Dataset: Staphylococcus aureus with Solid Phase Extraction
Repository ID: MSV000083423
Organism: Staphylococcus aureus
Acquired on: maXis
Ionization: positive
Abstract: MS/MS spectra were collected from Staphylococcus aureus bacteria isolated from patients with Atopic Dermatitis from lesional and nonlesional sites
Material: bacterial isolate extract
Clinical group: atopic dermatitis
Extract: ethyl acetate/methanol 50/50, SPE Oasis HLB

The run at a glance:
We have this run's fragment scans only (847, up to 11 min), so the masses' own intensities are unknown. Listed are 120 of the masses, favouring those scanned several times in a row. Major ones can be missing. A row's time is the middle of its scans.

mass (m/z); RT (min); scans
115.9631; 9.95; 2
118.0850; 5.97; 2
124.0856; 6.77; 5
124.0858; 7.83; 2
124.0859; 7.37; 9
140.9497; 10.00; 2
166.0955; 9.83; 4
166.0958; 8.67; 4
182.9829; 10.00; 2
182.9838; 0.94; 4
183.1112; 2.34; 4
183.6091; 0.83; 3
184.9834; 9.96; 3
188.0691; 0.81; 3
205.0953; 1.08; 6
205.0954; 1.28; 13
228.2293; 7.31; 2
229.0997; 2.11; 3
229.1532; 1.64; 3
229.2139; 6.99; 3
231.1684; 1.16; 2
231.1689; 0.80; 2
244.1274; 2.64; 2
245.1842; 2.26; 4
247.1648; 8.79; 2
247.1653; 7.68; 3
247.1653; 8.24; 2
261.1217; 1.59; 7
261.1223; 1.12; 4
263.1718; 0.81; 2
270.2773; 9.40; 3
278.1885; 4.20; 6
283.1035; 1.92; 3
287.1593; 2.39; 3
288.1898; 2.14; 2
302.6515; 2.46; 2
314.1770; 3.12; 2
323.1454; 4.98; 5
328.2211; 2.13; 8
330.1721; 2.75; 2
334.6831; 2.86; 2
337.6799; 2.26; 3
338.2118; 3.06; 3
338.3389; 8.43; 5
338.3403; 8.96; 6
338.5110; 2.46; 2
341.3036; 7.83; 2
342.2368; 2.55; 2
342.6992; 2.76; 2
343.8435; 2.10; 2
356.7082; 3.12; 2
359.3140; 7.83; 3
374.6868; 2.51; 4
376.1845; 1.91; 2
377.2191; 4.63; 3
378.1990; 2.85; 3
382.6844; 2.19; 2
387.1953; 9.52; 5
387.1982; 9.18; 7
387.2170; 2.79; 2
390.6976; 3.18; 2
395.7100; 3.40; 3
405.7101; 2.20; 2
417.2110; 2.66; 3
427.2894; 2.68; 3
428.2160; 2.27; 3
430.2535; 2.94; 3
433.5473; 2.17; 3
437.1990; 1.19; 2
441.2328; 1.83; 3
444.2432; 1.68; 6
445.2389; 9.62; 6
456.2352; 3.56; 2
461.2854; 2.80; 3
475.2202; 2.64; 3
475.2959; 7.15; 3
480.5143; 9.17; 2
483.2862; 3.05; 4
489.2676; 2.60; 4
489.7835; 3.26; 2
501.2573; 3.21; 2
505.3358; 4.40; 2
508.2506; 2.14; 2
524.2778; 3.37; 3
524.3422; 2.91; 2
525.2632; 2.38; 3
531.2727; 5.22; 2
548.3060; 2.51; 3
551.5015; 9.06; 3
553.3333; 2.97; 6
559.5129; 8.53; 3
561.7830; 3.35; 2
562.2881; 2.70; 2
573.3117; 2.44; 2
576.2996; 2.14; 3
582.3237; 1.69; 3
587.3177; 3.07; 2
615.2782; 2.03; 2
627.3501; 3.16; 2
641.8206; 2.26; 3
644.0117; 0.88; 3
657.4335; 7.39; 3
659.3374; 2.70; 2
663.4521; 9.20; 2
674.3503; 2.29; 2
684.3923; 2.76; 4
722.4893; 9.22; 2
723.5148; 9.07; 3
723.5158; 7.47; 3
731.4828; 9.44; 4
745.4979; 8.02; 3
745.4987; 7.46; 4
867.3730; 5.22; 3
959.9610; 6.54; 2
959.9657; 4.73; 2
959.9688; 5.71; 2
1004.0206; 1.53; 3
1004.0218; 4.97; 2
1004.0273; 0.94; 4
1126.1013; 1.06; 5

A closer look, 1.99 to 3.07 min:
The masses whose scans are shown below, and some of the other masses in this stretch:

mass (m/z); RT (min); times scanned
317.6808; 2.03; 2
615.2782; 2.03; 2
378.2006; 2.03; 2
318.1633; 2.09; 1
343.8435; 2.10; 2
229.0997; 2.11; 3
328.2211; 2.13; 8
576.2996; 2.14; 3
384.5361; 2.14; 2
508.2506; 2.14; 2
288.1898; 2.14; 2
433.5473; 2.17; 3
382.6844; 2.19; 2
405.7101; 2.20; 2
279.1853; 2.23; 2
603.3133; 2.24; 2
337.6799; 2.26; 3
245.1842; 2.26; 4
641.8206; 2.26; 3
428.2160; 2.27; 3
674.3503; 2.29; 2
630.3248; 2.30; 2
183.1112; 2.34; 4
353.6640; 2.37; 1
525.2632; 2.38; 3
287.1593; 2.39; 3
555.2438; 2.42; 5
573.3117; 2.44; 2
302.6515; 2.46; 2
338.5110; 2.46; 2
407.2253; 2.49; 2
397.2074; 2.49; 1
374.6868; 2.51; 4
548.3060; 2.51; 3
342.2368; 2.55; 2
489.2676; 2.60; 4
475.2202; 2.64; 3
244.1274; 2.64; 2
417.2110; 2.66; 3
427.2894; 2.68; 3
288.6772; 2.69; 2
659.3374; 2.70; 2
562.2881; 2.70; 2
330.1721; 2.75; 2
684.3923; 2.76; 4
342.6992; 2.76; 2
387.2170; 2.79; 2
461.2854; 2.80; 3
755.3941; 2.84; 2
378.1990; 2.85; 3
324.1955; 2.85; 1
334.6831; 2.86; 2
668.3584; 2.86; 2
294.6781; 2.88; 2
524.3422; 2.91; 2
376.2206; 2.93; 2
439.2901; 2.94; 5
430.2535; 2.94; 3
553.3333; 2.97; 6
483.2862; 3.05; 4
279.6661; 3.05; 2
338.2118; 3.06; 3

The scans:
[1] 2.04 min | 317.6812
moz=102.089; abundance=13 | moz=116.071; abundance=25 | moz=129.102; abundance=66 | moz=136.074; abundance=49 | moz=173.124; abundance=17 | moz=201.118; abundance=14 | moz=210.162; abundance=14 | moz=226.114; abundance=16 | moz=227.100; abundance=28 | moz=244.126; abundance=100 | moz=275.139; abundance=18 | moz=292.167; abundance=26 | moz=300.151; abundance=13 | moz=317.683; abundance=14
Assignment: Low-mass fragments fit 116.071 C5H10NO2+. Formula: undetermined. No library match.

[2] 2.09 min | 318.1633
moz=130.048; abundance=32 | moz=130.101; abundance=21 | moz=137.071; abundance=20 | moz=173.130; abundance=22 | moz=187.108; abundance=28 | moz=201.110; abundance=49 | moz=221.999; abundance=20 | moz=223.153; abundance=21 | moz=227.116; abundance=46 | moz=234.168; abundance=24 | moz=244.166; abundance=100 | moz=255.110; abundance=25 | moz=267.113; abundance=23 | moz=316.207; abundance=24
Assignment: Ion formula probably C13H24N3O6+. This spectrum alone may not be enough to confirm it. Estimated probability 0.75.
Peaks:
- 130.048 = C5H8NO3+
- 137.071 = C7H9N2O+
- 187.108 = C8H15N2O3+
- 223.153 = C10H23O5+
- 234.168 = C11H24NO4+
- 244.166 = C11H22N3O3+

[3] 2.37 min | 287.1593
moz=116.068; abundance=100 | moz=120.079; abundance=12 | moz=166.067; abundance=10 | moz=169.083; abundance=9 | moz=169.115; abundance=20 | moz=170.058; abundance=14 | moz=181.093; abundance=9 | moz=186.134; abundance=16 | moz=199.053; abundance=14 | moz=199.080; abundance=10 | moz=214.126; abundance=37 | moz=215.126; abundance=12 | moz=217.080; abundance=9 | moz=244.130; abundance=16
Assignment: Ion formula probably C13H23N2O5+. A better scan would help confirm this.

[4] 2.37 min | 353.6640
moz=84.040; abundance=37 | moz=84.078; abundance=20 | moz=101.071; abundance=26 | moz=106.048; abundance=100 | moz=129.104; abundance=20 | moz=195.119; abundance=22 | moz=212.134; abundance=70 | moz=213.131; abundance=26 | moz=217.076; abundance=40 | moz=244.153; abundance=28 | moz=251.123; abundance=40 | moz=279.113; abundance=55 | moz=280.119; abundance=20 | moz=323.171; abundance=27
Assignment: Low-mass fragments fit 106.048 C3H8NO3+, 101.071 C4H9N2O+. Formula: undetermined. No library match.

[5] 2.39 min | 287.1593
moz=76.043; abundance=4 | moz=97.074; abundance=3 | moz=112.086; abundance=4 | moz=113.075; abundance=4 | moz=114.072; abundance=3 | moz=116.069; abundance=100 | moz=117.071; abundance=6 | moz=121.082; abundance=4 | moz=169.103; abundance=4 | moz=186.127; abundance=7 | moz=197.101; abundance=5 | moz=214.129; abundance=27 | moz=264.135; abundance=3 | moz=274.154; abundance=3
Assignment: Likely formula C13H22N2O5 ([M+H]+, ion C13H23N2O5+). A better scan would help confirm this. Estimated probability 0.74.
Peaks:
- 116.069 = C5H10NO2+

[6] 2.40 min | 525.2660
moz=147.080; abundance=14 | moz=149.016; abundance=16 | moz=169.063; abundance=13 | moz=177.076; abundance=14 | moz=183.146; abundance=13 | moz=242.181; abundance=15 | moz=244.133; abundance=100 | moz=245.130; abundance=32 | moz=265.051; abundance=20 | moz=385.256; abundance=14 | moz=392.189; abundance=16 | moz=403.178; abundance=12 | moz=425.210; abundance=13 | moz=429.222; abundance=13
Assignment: Likely formula C23H36N6O8 ([M+H]+, ion C23H37N6O8+). Estimated probability 0.84. Likely class: Polypeptides. A better scan would help confirm this.
Peaks:
- 147.080 = C10H11O+
- 244.133 = C15H18NO2+
- 392.189 = C18H26N5O5+
- 403.178 = C16H27N4O8+
- 425.210 = C18H29N6O6+

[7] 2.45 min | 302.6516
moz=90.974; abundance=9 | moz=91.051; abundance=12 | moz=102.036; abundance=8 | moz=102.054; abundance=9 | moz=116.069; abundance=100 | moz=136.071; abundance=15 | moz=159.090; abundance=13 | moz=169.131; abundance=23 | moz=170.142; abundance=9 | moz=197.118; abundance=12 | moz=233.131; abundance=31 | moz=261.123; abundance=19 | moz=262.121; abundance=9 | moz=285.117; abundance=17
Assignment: Low-mass fragments fit 102.054 C4H8NO2+. Formula: undetermined. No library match.

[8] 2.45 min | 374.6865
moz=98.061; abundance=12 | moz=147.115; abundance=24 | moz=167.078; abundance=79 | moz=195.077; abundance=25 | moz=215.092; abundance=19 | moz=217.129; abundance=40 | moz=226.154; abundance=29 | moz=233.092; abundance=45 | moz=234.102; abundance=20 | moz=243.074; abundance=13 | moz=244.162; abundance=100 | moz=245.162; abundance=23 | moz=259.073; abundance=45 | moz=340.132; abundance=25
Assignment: Low-mass fragments fit 98.061 C5H8NO+. Formula: undetermined. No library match.

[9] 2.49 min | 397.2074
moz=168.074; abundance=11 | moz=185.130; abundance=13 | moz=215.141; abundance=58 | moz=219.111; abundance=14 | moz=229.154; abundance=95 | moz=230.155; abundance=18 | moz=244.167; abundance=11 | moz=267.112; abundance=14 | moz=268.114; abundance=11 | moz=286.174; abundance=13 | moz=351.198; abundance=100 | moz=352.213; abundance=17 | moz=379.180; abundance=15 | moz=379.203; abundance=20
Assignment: Candidate ion formulas, none certain: C18H29N4O6+ 0.16. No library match.

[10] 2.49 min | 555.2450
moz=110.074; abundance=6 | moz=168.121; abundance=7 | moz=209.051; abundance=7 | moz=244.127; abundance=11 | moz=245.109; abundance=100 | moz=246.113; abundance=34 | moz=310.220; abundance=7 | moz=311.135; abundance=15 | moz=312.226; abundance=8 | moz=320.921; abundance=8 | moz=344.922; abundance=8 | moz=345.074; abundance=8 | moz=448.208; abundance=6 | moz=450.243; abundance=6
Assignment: Likely formula C28H34N4O8 ([M+H]+, ion C28H35N4O8+). A better scan would help confirm this. Estimated probability 0.91.
Structure candidates for C28H34N4O8 [M+H]+, most likely first:
- NC(Cc1ccccc1)C(=O)NC(Cc1ccc(O)cc1)C(=O)N1CCCC1C(=O)NC(CCC(=O)O)C(=O)O (in silico): 0.19
- none of these: 0.81
Peaks:
- 209.051 = C4H9N4O6+
- 244.127 = C10H18N3O4+
- 345.074 = C16H13N2O7+

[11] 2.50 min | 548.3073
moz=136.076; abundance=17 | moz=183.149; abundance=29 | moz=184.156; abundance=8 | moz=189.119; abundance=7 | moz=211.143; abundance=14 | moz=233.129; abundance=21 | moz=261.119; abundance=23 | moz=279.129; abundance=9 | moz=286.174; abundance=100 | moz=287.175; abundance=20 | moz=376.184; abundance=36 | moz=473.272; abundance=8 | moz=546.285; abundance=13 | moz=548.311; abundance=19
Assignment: Likely formula C27H41N5O7 ([M+H]+, ion C27H42N5O7+). Estimated probability 0.89. Likely class: Polypeptides. A better scan would help confirm this.
Peaks:
- 136.076 = C8H10NO+
- 183.149 = C10H19N2O+
- 184.156 = C8H18N5+
- 211.143 = C11H19N2O2+
- 233.129 = C13H17N2O2+
- 261.119 = C9H17N4O5+
- 279.129 = C9H19N4O6+
- 473.272 = C25H37N4O5+
- 548.311 = C27H42N5O7+ precursor

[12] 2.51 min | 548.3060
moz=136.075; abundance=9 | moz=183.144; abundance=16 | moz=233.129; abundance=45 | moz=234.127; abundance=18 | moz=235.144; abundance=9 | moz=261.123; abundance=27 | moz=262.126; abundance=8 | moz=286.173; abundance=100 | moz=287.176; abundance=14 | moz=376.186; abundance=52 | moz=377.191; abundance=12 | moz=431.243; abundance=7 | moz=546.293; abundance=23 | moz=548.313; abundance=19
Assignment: Likely formula C27H41N5O7 ([M+H]+, ion C27H42N5O7+). Estimated probability 0.92. Likely class: Polypeptides. A better scan would help confirm this.
Structure candidates for C27H41N5O7 [M+H]+, most likely first:
- CC(C)CC(NC(=O)C1CCCN1C(=O)C(NC(=O)C(N)Cc1ccc(O)cc1)C(C)C)C(=O)NCC(=O)O (in silico): 0.06
- CCC(C)C(NC(=O)C1CCCN1C(=O)C(NC(=O)C(N)Cc1ccc(O)cc1)C(C)C)C(=O)NCC(=O)O (in silico): 0.04
- none of these: 0.90
Peaks:
- 136.075 = C8H10NO+
- 233.129 = C13H17N2O2+
- 234.127 = C17H16N+
- 235.144 = C13H19N2O2+
- 261.123 = C14H17N2O3+

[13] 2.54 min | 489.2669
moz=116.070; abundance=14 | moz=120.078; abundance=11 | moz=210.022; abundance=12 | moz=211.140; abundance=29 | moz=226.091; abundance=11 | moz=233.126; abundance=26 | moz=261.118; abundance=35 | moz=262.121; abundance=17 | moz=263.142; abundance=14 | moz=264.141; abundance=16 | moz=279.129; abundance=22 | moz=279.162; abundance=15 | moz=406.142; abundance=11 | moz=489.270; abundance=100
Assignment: Tentatively CC(C)CC(N)C(=O)N1CCCC1C(=O)NC(Cc1ccc(O)cc1)C(=O)N1CCCC1C(=O)O or a related isomer (C25H36N4O6, [M+H]+). Estimated probability 0.52. Likely class: Polypeptides. A better scan would help confirm this.
Structure candidates for C25H36N4O6 [M+H]+, most likely first:
- CC(C)CC(N)C(=O)N1CCCC1C(=O)NC(Cc1ccc(O)cc1)C(=O)N1CCCC1C(=O)O: 0.30
- CCC(C)C(N)C(=O)N1CCCC1C(=O)NC(Cc1ccc(O)cc1)C(=O)N1CCCC1C(=O)O (in silico): 0.05
- none of these: 0.65
Peaks:
- 116.070 = C5H10NO2+
- 211.140 = C6H19N4O4+
- 261.118 = C9H17N4O5+
- 262.121 = C18H16NO+
- 263.142 = C19H19O+
- 264.141 = C11H22NO6+
- 279.129 = C9H19N4O6+
- 279.162 = C17H19N4+
- 489.270 = C25H37N4O6+ precursor

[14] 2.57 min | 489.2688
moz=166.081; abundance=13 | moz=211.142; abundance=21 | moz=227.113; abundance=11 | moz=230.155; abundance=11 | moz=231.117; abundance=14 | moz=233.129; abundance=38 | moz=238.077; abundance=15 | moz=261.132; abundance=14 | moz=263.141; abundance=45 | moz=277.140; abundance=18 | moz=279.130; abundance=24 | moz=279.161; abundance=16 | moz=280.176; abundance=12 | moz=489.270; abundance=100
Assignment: Tentatively CC(C)CC(N)C(=O)N1CCCC1C(=O)NC(Cc1ccc(O)cc1)C(=O)N1CCCC1C(=O)O or a related isomer (C25H36N4O6, [M+H]+). Estimated probability 0.52. Likely class: Polypeptides. A better scan would help confirm this.
Structure candidates for C25H36N4O6 [M+H]+, most likely first:
- CC(C)CC(N)C(=O)N1CCCC1C(=O)NC(Cc1ccc(O)cc1)C(=O)N1CCCC1C(=O)O: 0.30
- CCC(C)C(N)C(=O)N1CCCC1C(=O)NC(Cc1ccc(O)cc1)C(=O)N1CCCC1C(=O)O (in silico): 0.05
- none of these: 0.65
Peaks:
- 166.081 = C4H12N3O4+
- 227.113 = C9H15N4O3+
- 230.155 = C15H20NO+
- 231.117 = C18H15+
- 233.129 = C13H17N2O2+
- 279.130 = C9H19N4O6+
- 280.176 = C12H26NO6+
- 489.270 = C25H37N4O6+ precursor

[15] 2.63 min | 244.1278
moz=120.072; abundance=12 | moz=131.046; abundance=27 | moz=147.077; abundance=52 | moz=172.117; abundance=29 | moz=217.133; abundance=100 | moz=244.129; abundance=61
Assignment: Ion formula probably C10H18N3O4+. May be an in-source fragment.

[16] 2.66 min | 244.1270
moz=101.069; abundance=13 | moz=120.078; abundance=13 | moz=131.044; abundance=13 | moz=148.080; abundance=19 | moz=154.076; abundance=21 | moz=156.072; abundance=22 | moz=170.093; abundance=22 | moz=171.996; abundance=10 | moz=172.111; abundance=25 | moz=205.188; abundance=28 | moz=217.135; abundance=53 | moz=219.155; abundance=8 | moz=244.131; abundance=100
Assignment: Ion formula probably C10H18N3O4+. May be an in-source fragment.

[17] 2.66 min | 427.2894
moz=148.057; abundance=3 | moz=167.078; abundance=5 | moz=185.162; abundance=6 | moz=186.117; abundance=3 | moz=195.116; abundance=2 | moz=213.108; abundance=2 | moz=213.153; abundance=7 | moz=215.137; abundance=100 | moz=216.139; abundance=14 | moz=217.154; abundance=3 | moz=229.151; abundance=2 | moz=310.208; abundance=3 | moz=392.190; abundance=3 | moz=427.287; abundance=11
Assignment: Likely formula C21H38N4O5 ([M+H]+, ion C21H39N4O5+). Estimated probability 0.80.
Structure candidates for C21H38N4O5 [M+H]+, most likely first:
- CC(C)CC(NC(=O)C(N)C(C)C)C(=O)N1CCCC1C(=O)NC(C(=O)O)C(C)C: 0.07
- CCC(C)C(NC(=O)C(N)C(C)C)C(=O)N1CCCC1C(=O)NC(C(=O)O)C(C)C (in silico): 0.03
- CC(C)CC(N)C(=O)NC(C(=O)N1CCCC1C(=O)NC(C(=O)O)C(C)C)C(C)C (in silico): 0.03
- none of these: 0.87
Peaks:
- 215.137 = C10H19N2O3+

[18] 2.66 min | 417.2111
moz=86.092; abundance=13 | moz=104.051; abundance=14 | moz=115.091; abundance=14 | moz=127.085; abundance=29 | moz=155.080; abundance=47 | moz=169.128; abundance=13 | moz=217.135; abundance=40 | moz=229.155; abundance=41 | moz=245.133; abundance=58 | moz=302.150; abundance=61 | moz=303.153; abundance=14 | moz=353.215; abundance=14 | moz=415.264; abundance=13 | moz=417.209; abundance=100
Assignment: Ion formula probably C21H29N4O5+. Estimated probability 0.69.
Structure candidates for C21H28N4O5 [M+H]+, most likely first:
- NC(Cc1ccccc1)C(=O)N1CCCC1C(=O)NCC(=O)N1CCCC1C(=O)O: 0.38
- none of these: 0.62
Peaks:
- 104.051 = C7H6N+
- 127.085 = C6H11N2O+
- 155.080 = C7H11N2O2+
- 217.135 = C13H17N2O+
- 229.155 = C11H21N2O3+
- 245.133 = C19H17+
- 302.150 = C16H20N3O3+
- 417.209 = C21H29N4O5+ precursor

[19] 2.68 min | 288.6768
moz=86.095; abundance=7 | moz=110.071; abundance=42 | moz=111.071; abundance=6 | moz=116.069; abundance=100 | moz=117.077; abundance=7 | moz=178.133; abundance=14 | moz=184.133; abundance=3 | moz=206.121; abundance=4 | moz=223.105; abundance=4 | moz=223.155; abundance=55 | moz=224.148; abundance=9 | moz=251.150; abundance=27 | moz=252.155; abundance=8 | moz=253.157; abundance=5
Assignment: Low-mass fragments fit 86.095 C5H12N+. Formula: undetermined. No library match.

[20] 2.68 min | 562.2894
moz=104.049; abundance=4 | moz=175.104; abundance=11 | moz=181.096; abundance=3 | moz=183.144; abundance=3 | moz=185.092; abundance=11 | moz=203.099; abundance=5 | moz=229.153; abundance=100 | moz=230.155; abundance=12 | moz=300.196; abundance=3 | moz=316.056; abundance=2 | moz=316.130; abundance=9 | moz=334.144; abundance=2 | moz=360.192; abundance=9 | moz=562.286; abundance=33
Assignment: Likely formula C24H43N5O8S ([M+H]+, ion C24H44N5O8S+). Estimated probability 0.88.
Peaks:
- 104.049 = C7H6N+
- 185.092 = C8H13N2O3+
- 229.153 = C11H21N2O3+
- 562.286 = C24H44N5O8S+ precursor

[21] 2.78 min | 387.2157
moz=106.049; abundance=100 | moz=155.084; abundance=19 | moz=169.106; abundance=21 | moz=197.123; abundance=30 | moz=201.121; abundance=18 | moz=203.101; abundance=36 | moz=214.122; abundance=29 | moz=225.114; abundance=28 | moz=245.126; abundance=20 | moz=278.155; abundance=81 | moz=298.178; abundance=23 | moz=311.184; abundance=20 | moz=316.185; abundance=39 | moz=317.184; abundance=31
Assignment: Low-mass fragments fit 106.049 C3H8NO3+. Formula: undetermined. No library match.

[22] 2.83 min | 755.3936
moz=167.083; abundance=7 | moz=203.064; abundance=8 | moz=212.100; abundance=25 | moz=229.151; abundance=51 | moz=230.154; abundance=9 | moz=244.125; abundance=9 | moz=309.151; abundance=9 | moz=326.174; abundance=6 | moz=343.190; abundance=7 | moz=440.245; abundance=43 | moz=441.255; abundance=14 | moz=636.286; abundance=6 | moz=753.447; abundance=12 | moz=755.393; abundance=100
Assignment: Likely formula C33H54N8O12 ([M+H]+, ion C33H55N8O12+). A better scan would help confirm this. Estimated probability 0.82.
Peaks:
- 167.083 = C13H11+
- 244.125 = C5H18N5O6+
- 636.286 = C29H42N5O11+
- 755.393 = C33H55N8O12+ precursor

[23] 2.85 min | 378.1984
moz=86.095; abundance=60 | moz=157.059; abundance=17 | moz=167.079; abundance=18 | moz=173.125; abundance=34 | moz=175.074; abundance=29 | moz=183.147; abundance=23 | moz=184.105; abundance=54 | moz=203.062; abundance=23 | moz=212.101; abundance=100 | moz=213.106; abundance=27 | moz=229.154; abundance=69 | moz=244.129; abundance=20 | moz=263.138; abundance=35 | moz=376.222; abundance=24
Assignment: Low-mass fragments fit 86.095 C5H12N+. Commonly read as 86.095 (leucine or isoleucine immonium), though other structures fit. Formula: undetermined. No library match.

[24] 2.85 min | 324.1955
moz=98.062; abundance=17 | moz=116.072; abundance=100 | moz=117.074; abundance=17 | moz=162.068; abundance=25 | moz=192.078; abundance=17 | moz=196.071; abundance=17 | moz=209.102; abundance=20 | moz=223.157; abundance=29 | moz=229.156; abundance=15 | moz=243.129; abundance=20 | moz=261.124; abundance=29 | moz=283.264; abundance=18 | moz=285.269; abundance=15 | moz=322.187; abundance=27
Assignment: Formula: undetermined. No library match.

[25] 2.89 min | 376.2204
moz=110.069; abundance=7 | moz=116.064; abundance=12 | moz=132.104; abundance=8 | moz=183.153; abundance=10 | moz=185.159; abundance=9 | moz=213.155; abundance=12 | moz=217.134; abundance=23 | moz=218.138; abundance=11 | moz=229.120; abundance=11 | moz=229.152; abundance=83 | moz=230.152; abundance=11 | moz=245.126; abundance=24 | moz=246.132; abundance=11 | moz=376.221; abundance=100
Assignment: Likely formula C20H29N3O4 ([M+H]+, ion C20H30N3O4+). Estimated probability 0.75.
Structure candidates for C20H29N3O4 [M+H]+, most likely first:
- Phe-Pro-Ile, CCC(C)C(NC(=O)C1CCCN1C(=O)C(N)Cc1ccccc1)C(=O)O: 0.38
- CC(C)C(NC(=O)C1CCN(C(=O)C(N)Cc2ccccc2)CC1)C(=O)O: 0.15
- none of these: 0.47
Peaks:
- 217.134 = C13H17N2O+
- 229.120 = C15H17O2+
- 229.152 = C11H21N2O3+
- 230.152 = C15H20NO+
- 245.126 = C14H17N2O2+
- 376.221 = C20H30N3O4+ precursor

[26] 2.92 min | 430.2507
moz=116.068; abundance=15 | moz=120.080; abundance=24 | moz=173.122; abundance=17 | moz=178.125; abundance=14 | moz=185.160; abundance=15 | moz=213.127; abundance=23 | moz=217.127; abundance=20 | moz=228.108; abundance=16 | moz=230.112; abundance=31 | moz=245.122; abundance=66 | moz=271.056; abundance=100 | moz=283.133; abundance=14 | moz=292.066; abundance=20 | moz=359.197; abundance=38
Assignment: Low-mass fragments fit 116.068 C5H10NO2+. Formula: undetermined. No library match.

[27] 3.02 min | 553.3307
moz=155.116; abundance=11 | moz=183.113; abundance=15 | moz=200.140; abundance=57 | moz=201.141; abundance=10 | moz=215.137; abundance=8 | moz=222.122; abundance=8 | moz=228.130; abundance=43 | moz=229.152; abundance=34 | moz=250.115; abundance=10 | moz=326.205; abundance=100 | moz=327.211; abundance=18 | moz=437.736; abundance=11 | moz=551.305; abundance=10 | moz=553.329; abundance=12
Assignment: Likely formula C26H44N6O7 ([M+H]+, ion C26H45N6O7+). A better scan would help confirm this. Estimated probability 0.78.
Structure candidates for C26H44N6O7 [M+H]+, most likely first:
- CCC(C)C(NC(=O)C(N)CC(N)=O)C(=O)N1CCCC1C(=O)N1CCCC1C(=O)NC(CC(C)C)C(=O)O: 0.26
- CCC(C)C(NC(=O)C1CCCN1C(=O)C1CCCN1C(=O)C(NC(=O)C(N)CC(N)=O)C(C)CC)C(=O)O (in silico): 0.04
- none of these: 0.70
Peaks:
- 183.113 = C9H15N2O2+
- 215.137 = C10H19N2O3+
- 228.130 = C5H18N5O5+
- 553.329 = C26H45N6O7+ precursor

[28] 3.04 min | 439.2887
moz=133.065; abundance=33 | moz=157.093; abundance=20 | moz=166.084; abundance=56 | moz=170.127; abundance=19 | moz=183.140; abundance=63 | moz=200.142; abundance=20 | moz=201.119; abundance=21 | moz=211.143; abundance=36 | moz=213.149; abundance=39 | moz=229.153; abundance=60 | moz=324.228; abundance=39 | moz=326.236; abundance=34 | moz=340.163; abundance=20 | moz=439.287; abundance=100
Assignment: Likely formula C22H38N4O5 ([M+H]+, ion C22H39N4O5+). A better scan would help confirm this. Estimated probability 0.91.
Peaks:
- 133.065 = C9H9O+
- 170.127 = C8H16N3O+
- 200.142 = C14H18N+
- 211.143 = C11H19N2O2+
- 213.149 = C12H21O3+
- 229.153 = C11H21N2O3+
- 324.228 = C17H30N3O3+
- 439.287 = C22H39N4O5+ precursor

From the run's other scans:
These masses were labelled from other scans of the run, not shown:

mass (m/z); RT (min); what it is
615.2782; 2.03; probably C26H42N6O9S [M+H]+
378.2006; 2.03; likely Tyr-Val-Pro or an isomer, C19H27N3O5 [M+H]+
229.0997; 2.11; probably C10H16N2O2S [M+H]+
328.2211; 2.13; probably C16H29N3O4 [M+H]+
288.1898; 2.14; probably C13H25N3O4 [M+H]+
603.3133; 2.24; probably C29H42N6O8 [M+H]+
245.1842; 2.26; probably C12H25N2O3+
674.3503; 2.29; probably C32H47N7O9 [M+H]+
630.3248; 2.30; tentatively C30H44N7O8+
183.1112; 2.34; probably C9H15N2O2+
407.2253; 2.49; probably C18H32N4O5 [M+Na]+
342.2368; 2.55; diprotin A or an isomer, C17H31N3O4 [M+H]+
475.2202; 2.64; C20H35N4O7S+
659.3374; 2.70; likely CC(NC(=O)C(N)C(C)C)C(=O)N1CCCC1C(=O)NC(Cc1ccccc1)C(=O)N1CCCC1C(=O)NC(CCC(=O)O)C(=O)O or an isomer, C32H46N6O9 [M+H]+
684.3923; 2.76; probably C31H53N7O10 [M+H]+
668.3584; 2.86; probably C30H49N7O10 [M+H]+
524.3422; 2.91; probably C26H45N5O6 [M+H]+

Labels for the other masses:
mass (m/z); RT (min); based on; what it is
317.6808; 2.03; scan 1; no label
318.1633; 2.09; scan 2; tentatively C13H24N3O6+
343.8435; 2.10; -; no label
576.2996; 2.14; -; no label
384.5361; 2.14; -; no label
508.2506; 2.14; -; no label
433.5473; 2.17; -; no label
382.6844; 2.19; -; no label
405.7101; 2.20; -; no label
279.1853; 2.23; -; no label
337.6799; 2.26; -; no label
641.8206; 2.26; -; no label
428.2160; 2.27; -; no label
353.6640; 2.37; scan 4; no label
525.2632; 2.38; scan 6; probably C23H36N6O8 [M+H]+
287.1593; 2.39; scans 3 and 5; probably C13H22N2O5 [M+H]+
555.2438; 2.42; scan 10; probably C28H34N4O8 [M+H]+
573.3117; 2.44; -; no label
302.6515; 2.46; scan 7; no label
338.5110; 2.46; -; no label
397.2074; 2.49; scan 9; no label
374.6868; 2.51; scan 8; no label
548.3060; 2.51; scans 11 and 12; probably C27H41N5O7 [M+H]+
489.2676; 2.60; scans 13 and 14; tentatively CC(C)CC(N)C(=O)N1CCCC1C(=O)NC(Cc1ccc(O)cc1)C(=O)N1CCCC1C(=O)O or an isomer, C25H36N4O6 [M+H]+
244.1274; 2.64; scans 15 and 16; tentatively C10H18N3O4+
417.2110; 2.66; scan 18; tentatively C21H29N4O5+
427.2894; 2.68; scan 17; probably C21H38N4O5 [M+H]+
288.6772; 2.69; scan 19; no label
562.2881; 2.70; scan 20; probably C24H43N5O8S [M+H]+
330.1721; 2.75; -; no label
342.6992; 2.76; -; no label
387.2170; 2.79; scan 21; no label
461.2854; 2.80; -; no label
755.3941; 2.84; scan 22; probably C33H54N8O12 [M+H]+
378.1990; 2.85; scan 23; no label
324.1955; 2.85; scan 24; no label
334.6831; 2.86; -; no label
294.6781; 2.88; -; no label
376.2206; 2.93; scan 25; probably C20H29N3O4 [M+H]+
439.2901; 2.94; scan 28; probably C22H38N4O5 [M+H]+
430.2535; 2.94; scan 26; no label
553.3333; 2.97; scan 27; probably C26H44N6O7 [M+H]+
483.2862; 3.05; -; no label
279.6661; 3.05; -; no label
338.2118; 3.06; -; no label